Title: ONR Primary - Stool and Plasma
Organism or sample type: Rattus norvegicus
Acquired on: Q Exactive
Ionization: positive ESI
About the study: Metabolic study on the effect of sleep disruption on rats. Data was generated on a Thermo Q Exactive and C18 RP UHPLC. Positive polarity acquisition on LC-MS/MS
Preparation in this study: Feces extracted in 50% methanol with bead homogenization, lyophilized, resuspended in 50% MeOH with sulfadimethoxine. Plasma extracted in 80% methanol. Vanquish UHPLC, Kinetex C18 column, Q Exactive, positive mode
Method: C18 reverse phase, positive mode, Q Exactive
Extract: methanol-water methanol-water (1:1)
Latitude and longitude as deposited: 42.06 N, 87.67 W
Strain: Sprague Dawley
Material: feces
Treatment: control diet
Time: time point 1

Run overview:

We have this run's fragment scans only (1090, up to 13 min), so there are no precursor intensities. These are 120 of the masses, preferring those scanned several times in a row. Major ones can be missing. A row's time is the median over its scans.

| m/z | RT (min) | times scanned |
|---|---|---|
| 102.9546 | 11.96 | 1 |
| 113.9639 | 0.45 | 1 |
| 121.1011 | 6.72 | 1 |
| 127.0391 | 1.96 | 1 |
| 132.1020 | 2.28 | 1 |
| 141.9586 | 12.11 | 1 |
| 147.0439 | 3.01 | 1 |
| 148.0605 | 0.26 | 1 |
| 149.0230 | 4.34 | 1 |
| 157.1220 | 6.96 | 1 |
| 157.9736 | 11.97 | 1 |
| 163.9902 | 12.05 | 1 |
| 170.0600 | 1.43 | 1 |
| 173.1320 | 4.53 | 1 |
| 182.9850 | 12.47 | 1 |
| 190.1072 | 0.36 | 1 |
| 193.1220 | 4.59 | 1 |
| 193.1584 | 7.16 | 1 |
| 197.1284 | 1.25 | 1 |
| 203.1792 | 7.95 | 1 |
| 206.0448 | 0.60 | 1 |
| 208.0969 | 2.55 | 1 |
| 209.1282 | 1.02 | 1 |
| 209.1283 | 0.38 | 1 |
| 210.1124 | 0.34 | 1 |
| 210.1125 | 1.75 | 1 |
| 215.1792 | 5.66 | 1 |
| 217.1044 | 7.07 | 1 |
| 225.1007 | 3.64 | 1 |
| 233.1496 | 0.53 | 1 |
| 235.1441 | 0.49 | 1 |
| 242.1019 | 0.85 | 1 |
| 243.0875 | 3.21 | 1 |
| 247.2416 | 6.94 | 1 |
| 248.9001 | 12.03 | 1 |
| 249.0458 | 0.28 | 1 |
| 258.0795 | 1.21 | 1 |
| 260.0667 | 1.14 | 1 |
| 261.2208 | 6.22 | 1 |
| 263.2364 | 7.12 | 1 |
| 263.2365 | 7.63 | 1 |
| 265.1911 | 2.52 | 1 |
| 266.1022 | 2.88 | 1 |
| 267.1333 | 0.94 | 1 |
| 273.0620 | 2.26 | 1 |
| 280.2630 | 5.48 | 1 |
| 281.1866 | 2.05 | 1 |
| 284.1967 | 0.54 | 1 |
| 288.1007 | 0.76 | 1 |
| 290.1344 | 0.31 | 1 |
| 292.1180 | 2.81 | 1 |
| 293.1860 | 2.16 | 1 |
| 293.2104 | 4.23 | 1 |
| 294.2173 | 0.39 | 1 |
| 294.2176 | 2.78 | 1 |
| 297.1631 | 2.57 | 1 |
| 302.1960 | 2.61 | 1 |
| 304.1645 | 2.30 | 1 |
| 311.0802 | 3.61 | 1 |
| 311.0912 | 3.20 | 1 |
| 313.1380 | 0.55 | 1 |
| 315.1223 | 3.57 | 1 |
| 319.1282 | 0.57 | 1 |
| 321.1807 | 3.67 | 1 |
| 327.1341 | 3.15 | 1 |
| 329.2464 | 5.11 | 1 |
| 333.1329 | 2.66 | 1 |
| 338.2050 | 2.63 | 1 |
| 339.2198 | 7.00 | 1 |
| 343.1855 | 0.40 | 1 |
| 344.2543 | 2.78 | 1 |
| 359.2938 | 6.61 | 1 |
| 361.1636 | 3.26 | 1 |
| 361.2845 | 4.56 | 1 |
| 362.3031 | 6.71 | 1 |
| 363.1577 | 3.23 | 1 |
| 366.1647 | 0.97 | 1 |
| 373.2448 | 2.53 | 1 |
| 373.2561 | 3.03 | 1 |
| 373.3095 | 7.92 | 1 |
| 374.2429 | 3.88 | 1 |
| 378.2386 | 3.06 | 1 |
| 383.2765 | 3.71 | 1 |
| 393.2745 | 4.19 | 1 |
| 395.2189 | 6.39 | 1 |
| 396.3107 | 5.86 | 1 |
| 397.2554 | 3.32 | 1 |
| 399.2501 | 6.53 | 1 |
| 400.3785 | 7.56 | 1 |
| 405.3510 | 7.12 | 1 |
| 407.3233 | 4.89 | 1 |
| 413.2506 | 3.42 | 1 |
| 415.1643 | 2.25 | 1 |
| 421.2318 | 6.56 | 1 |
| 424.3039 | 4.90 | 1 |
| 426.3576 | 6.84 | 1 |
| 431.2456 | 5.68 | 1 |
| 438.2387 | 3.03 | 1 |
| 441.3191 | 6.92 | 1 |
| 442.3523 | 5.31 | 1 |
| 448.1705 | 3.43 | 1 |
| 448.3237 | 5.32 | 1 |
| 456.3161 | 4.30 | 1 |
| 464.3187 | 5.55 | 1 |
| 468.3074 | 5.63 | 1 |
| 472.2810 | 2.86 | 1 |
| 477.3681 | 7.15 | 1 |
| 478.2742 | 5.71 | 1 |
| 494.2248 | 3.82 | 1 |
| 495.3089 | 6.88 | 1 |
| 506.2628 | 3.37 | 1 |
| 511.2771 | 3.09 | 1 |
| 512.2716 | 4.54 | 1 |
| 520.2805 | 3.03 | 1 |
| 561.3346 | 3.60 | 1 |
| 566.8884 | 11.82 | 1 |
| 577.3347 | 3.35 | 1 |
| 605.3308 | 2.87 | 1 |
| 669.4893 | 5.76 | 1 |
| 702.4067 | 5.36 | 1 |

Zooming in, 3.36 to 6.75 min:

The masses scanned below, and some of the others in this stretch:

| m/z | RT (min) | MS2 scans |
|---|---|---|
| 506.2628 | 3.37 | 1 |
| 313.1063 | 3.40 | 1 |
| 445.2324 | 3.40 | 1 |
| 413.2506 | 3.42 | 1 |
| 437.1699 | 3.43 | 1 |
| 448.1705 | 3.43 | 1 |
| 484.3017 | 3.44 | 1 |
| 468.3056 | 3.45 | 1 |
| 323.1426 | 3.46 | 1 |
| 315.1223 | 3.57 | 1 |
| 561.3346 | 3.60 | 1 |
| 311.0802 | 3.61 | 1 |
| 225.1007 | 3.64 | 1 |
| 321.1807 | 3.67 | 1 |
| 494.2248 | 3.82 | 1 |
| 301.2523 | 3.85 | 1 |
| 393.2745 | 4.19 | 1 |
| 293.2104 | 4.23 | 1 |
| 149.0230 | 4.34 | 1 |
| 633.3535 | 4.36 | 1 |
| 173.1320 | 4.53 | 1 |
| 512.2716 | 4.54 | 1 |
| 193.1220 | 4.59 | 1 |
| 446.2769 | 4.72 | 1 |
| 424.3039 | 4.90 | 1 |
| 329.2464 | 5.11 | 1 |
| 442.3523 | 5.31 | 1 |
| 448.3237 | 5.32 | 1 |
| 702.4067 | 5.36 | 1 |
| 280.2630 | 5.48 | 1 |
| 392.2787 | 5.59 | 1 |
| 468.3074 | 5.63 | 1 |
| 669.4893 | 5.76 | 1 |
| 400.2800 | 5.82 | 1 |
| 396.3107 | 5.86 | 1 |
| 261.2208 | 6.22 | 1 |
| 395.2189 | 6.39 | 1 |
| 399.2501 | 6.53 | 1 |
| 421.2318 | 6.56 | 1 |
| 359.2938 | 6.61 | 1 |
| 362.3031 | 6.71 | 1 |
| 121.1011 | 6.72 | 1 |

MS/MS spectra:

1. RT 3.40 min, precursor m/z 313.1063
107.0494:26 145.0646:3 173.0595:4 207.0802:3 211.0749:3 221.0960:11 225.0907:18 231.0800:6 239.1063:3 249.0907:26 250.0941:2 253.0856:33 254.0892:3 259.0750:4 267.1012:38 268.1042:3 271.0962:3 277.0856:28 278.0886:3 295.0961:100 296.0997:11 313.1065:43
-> Ion C18H17O5+, likely [M+H]+ of C18H16O5; structure open.
Peak assignments: m/z 107.0494 C7H7O+; m/z 221.0960 C16H13O+ (loss of C2H4O4); m/z 225.0907 C15H13O2+ (loss of C3H4O3); m/z 231.0800 C17H11O+; m/z 249.0907 C17H13O2+ (loss of CH2O2 + H2O); m/z 253.0856 C16H13O3+ (loss of C2H4O2); m/z 267.1012 C17H15O3+ (loss of CH2O2); m/z 277.0856 C18H13O3+ (loss of 2 H2O); m/z 295.0961 C18H15O4+ (loss of H2O); m/z 313.1065 C18H17O5+ (precursor)

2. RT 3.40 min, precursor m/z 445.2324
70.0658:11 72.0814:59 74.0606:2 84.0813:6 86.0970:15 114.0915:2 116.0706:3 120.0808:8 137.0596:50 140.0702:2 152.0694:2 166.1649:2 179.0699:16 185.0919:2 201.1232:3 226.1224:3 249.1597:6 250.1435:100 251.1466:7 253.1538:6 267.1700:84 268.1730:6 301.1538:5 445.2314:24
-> [M+H]+ of C24H32N2O6; best candidate, uncertain: JBIR-94, COc1cc(CCC(=O)NCCCCNC(=O)CCc2ccc(O)c(OC)c2)ccc1O. Likely class: Phenols.
Structure candidates for C24H32N2O6 [M+H]+, most likely first: JBIR-94, COc1cc(CCC(=O)NCCCCNC(=O)CCc2ccc(O)c(OC)c2)ccc1O, p=68%; something else, p=32%
Peak assignments: m/z 70.0658 C4H8N+; m/z 72.0814 C4H10N+; m/z 84.0813 C5H10N+; m/z 86.0970 C5H12N+; m/z 120.0808 C8H10N+; m/z 137.0596 C8H9O2+; m/z 179.0699 C10H11O3+; m/z 249.1597 C14H21N2O2+; m/z 250.1435 C14H20NO3+; m/z 267.1700 C14H23N2O3+; m/z 301.1538 C17H21N2O3+; m/z 445.2314 C24H33N2O6+ (precursor)

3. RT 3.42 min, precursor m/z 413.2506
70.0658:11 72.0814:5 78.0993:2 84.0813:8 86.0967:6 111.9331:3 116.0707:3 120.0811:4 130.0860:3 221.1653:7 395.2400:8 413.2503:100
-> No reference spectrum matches. No confident formula. Mass differences fit H2O to 395.2400. Low-mass fragments fit 120.0811 C8H10N+, 116.0707 C5H10NO2+, 86.0967 C5H12N+, 84.0813 C5H10N+, 72.0814 C4H10N+, 70.0658 C4H8N+.

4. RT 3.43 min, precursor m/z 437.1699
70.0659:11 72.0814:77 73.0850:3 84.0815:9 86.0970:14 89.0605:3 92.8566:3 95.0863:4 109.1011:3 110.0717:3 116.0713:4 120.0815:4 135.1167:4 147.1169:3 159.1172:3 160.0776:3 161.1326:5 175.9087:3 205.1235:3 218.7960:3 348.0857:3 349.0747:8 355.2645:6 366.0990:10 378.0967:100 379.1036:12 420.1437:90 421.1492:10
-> Ion formula probably C24H25N2O6+.
Peak assignments: m/z 70.0659 C4H8N+; m/z 72.0814 C4H10N+; m/z 84.0815 C5H10N+; m/z 86.0970 C5H12N+; m/z 95.0863 C7H11+; m/z 120.0815 C8H10N+; m/z 161.1326 C12H17+; m/z 366.0990 C20H16NO6+ (loss of C4H9N); m/z 378.0967 C21H16NO6+ (loss of C3H9N); m/z 420.1437 C24H22NO6+ (loss of NH3)

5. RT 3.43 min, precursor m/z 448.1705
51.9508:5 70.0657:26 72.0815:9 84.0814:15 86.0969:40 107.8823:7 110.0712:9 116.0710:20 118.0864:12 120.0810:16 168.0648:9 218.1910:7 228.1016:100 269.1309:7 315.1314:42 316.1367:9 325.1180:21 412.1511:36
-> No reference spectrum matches. Formula candidates: C21H26N3O8+ 0.79. If right, neutral C21H25N3O8, [M+H]+. Under C21H26N3O8+: assigned product ions: 412.1511 C21H22N3O6+, 325.1180 C18H17N2O4+, 228.1016 C14H14NO2+, 120.0810 C8H10N+, 118.0864 C5H12NO2+, 116.0710 C5H10NO2+, 110.0712 C5H8N3+, 86.0969 C5H12N+, 84.0814 C5H10N+, 72.0815 C4H10N+, 70.0657 C4H8N+. Mass differences fit 2 H2O to 412.1511.

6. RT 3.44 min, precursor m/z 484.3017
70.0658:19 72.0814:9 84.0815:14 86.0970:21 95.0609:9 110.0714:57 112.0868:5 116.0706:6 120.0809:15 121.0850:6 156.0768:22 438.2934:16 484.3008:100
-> Ion C24H42N3O7+, likely [M+H]+ of C24H41N3O7; structure open. Likely class: Carboxylic acids and derivatives. A better scan would help confirm this.
Peak assignments: m/z 70.0658 C4H8N+; m/z 72.0814 C4H10N+; m/z 84.0815 C5H10N+; m/z 86.0970 C5H12N+; m/z 95.0609 C5H7N2+; m/z 110.0714 C5H8N3+; m/z 112.0868 C5H10N3+; m/z 116.0706 C5H10NO2+; m/z 120.0809 C8H10N+; m/z 156.0768 C6H10N3O2+; m/z 484.3008 C24H42N3O7+ (precursor)

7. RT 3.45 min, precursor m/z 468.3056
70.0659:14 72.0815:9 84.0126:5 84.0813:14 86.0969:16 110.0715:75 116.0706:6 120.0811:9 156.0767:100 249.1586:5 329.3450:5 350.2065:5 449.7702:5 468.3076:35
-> Ion C24H42N3O6+, likely [M+H]+ of C24H41N3O6; structure open. Likely class: Carboxylic acids and derivatives. A better scan would help confirm this.
Peak assignments: m/z 70.0659 C4H8N+; m/z 72.0815 C4H10N+; m/z 84.0813 C5H10N+; m/z 86.0969 C5H12N+; m/z 110.0715 C5H8N3+; m/z 116.0706 C5H10NO2+; m/z 120.0811 C8H10N+; m/z 156.0767 C6H10N3O2+; m/z 350.2065 C18H28N3O4+; m/z 468.3076 C24H42N3O6+ (precursor)

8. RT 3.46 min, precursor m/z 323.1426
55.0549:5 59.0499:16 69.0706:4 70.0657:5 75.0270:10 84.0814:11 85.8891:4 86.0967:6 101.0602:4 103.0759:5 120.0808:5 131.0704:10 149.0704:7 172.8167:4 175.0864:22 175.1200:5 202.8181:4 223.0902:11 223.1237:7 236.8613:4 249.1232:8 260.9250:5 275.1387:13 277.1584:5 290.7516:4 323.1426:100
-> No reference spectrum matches. Formula candidates: C16H23N2O3S+ 0.11. Low-mass fragments fit 131.0704 C6H11O3+, 120.0808 C8H10N+, 103.0759 C5H11O2+, 101.0602 C5H9O2+, 86.0967 C5H12N+, 84.0814 C5H10N+, 70.0657 C4H8N+, 69.0706 C5H9+, 59.0499 C3H7O+, 55.0549 C4H7+.

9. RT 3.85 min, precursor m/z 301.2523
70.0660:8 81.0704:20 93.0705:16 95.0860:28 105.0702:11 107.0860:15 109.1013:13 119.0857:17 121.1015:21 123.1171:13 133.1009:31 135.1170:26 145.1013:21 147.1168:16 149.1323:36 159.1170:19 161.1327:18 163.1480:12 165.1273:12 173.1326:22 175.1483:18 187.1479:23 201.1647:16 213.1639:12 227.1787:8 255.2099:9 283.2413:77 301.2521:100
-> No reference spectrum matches. No confident formula. Low-mass fragments fit 173.1326 C13H17+, 163.1480 C12H19+, 161.1327 C12H17+, 159.1170 C12H15+, 149.1323 C11H17+, 147.1168 C11H15+, 145.1013 C11H13+, 135.1170 C10H15+, 133.1009 C10H13+, 123.1171 C9H15+, 121.1015 C9H13+, 119.0857 C9H11+, 109.1013 C8H13+, 107.0860 C8H11+, 105.0702 C8H9+, 95.0860 C7H11+, 93.0705 C7H9+, 81.0704 C6H9+, 70.0660 C4H8N+.

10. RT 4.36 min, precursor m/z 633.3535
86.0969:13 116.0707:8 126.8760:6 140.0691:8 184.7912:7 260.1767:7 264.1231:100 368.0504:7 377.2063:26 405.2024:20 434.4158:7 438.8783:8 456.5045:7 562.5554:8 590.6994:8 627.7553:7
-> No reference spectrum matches. No confident formula. Low-mass fragments fit 116.0707 C5H10NO2+, 86.0969 C5H12N+.

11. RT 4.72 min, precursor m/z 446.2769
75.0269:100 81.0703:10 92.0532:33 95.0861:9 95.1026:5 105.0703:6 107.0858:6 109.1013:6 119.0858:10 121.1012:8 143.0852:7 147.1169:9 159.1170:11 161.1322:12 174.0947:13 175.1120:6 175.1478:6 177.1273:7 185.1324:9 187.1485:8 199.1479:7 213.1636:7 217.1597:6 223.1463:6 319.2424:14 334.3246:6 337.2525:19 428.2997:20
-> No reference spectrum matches. No confident formula. Low-mass fragments fit 161.1322 C12H17+, 159.1170 C12H15+, 147.1169 C11H15+, 143.0852 C11H11+, 121.1012 C9H13+, 119.0858 C9H11+, 109.1013 C8H13+, 107.0858 C8H11+, 105.0703 C8H9+, 95.0861 C7H11+, 81.0703 C6H9+.

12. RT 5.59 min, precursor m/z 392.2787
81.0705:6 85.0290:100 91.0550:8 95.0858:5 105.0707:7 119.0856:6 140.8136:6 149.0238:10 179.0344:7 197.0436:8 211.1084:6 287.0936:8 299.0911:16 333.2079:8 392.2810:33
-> Tentatively the lipid CAR 16:4 (C23H38NO4, [M]+).
Peak assignments: m/z 81.0705 C6H9+; m/z 85.0290 C4H5O2+; m/z 91.0550 C7H7+; m/z 95.0858 C7H11+; m/z 105.0707 C8H9+; m/z 119.0856 C9H11+; m/z 149.0238 C8H5O3+; m/z 179.0344 C9H7O4+; m/z 333.2079 C20H29O4+ (loss of C3H9N); m/z 392.2810 C23H38NO4+ (precursor)

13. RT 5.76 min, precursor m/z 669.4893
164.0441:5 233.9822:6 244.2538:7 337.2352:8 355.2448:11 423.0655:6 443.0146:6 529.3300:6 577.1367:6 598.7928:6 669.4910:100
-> Ion formula probably C36H70NaO9+.

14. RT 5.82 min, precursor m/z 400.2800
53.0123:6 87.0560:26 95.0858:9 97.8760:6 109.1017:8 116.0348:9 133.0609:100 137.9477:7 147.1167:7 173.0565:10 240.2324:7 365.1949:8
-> Tentatively CCCCCCCCCCCCCC(=O)NCC(=O)NC(CC(N)=O)C(=O)O or a related isomer (C20H37N3O5, [M+H]+). Likely class: Carboxylic acids and derivatives.
Peak assignments: m/z 87.0560 C3H7N2O+; m/z 95.0858 C7H11+; m/z 109.1017 C8H13+; m/z 116.0348 C4H6NO3+; m/z 133.0609 C4H9N2O3+; m/z 147.1167 C11H15+; m/z 173.0565 C6H9N2O4+; m/z 240.2324 C15H30NO+

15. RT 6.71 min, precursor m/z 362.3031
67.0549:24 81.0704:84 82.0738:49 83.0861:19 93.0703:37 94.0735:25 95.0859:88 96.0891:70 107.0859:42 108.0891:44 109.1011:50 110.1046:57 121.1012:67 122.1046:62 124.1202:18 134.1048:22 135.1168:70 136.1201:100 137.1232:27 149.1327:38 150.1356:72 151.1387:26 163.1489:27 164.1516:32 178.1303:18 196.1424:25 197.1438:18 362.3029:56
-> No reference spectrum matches. No confident formula. Low-mass fragments fit 149.1327 C11H17+, 135.1168 C10H15+, 121.1012 C9H13+, 109.1011 C8H13+, 107.0859 C8H11+, 95.0859 C7H11+, 93.0703 C7H9+, 83.0861 C6H11+, 81.0704 C6H9+, 67.0549 C5H7+.

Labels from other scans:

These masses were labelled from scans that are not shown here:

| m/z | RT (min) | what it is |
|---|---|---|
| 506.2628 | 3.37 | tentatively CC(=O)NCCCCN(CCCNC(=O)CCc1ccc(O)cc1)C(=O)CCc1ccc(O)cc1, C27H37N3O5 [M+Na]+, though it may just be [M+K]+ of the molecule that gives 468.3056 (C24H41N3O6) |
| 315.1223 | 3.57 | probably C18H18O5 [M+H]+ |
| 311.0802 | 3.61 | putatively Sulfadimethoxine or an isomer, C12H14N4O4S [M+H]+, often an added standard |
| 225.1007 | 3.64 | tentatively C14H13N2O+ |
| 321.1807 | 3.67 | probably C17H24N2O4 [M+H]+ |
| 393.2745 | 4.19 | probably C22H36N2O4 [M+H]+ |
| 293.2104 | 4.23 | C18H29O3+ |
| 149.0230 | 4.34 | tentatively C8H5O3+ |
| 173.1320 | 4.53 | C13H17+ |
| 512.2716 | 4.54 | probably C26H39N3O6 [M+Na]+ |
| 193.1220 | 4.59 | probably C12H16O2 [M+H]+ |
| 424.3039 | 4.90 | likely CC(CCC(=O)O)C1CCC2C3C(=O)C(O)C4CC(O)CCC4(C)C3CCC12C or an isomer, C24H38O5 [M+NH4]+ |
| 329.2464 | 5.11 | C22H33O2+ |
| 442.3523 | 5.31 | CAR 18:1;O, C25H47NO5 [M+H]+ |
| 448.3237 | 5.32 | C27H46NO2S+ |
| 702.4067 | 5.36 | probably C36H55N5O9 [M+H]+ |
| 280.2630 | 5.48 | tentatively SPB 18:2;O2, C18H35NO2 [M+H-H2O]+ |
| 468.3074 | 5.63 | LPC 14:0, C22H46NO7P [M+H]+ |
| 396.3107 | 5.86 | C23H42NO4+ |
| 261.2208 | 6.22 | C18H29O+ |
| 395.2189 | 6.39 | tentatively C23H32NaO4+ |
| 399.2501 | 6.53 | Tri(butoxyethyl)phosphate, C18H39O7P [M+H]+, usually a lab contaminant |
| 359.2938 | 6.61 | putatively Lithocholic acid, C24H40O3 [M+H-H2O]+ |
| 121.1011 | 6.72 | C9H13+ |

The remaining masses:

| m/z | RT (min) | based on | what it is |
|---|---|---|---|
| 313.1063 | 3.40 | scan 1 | probably C18H16O5 [M+H]+ |
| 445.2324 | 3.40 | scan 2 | tentatively JBIR-94, C24H32N2O6 [M+H]+ |
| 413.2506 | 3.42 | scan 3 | unknown |
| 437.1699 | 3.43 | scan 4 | tentatively C24H25N2O6+ |
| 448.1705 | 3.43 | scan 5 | unknown |
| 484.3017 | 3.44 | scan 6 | probably C24H41N3O7 [M+H]+ |
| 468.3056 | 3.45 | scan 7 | probably C24H41N3O6 [M+H]+ |
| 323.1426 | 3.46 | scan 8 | unknown |
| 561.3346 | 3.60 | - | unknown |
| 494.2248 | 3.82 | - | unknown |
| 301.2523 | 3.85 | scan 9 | unknown |
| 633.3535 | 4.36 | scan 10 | unknown |
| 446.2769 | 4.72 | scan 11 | unknown |
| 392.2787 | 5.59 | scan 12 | tentatively CAR 16:4, C23H38NO4 [M]+ |
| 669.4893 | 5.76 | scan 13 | tentatively C36H70NaO9+ |
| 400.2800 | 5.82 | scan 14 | tentatively CCCCCCCCCCCCCC(=O)NCC(=O)NC(CC(N)=O)C(=O)O or an isomer, C20H37N3O5 [M+H]+ |
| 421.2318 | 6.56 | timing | probably [M+Na]+ of the molecule that gives 399.2501 (Tri(butoxyethyl)phosphate), usually a lab contaminant |
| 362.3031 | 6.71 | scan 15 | unknown |

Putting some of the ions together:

- At 6.53 min, 2 masses probably come from one molecule, Tri(butoxyethyl)phosphate (C18H39O7P), usually a lab contaminant: 399.2501 [M+H]+ and 421.2318 [M+Na]+.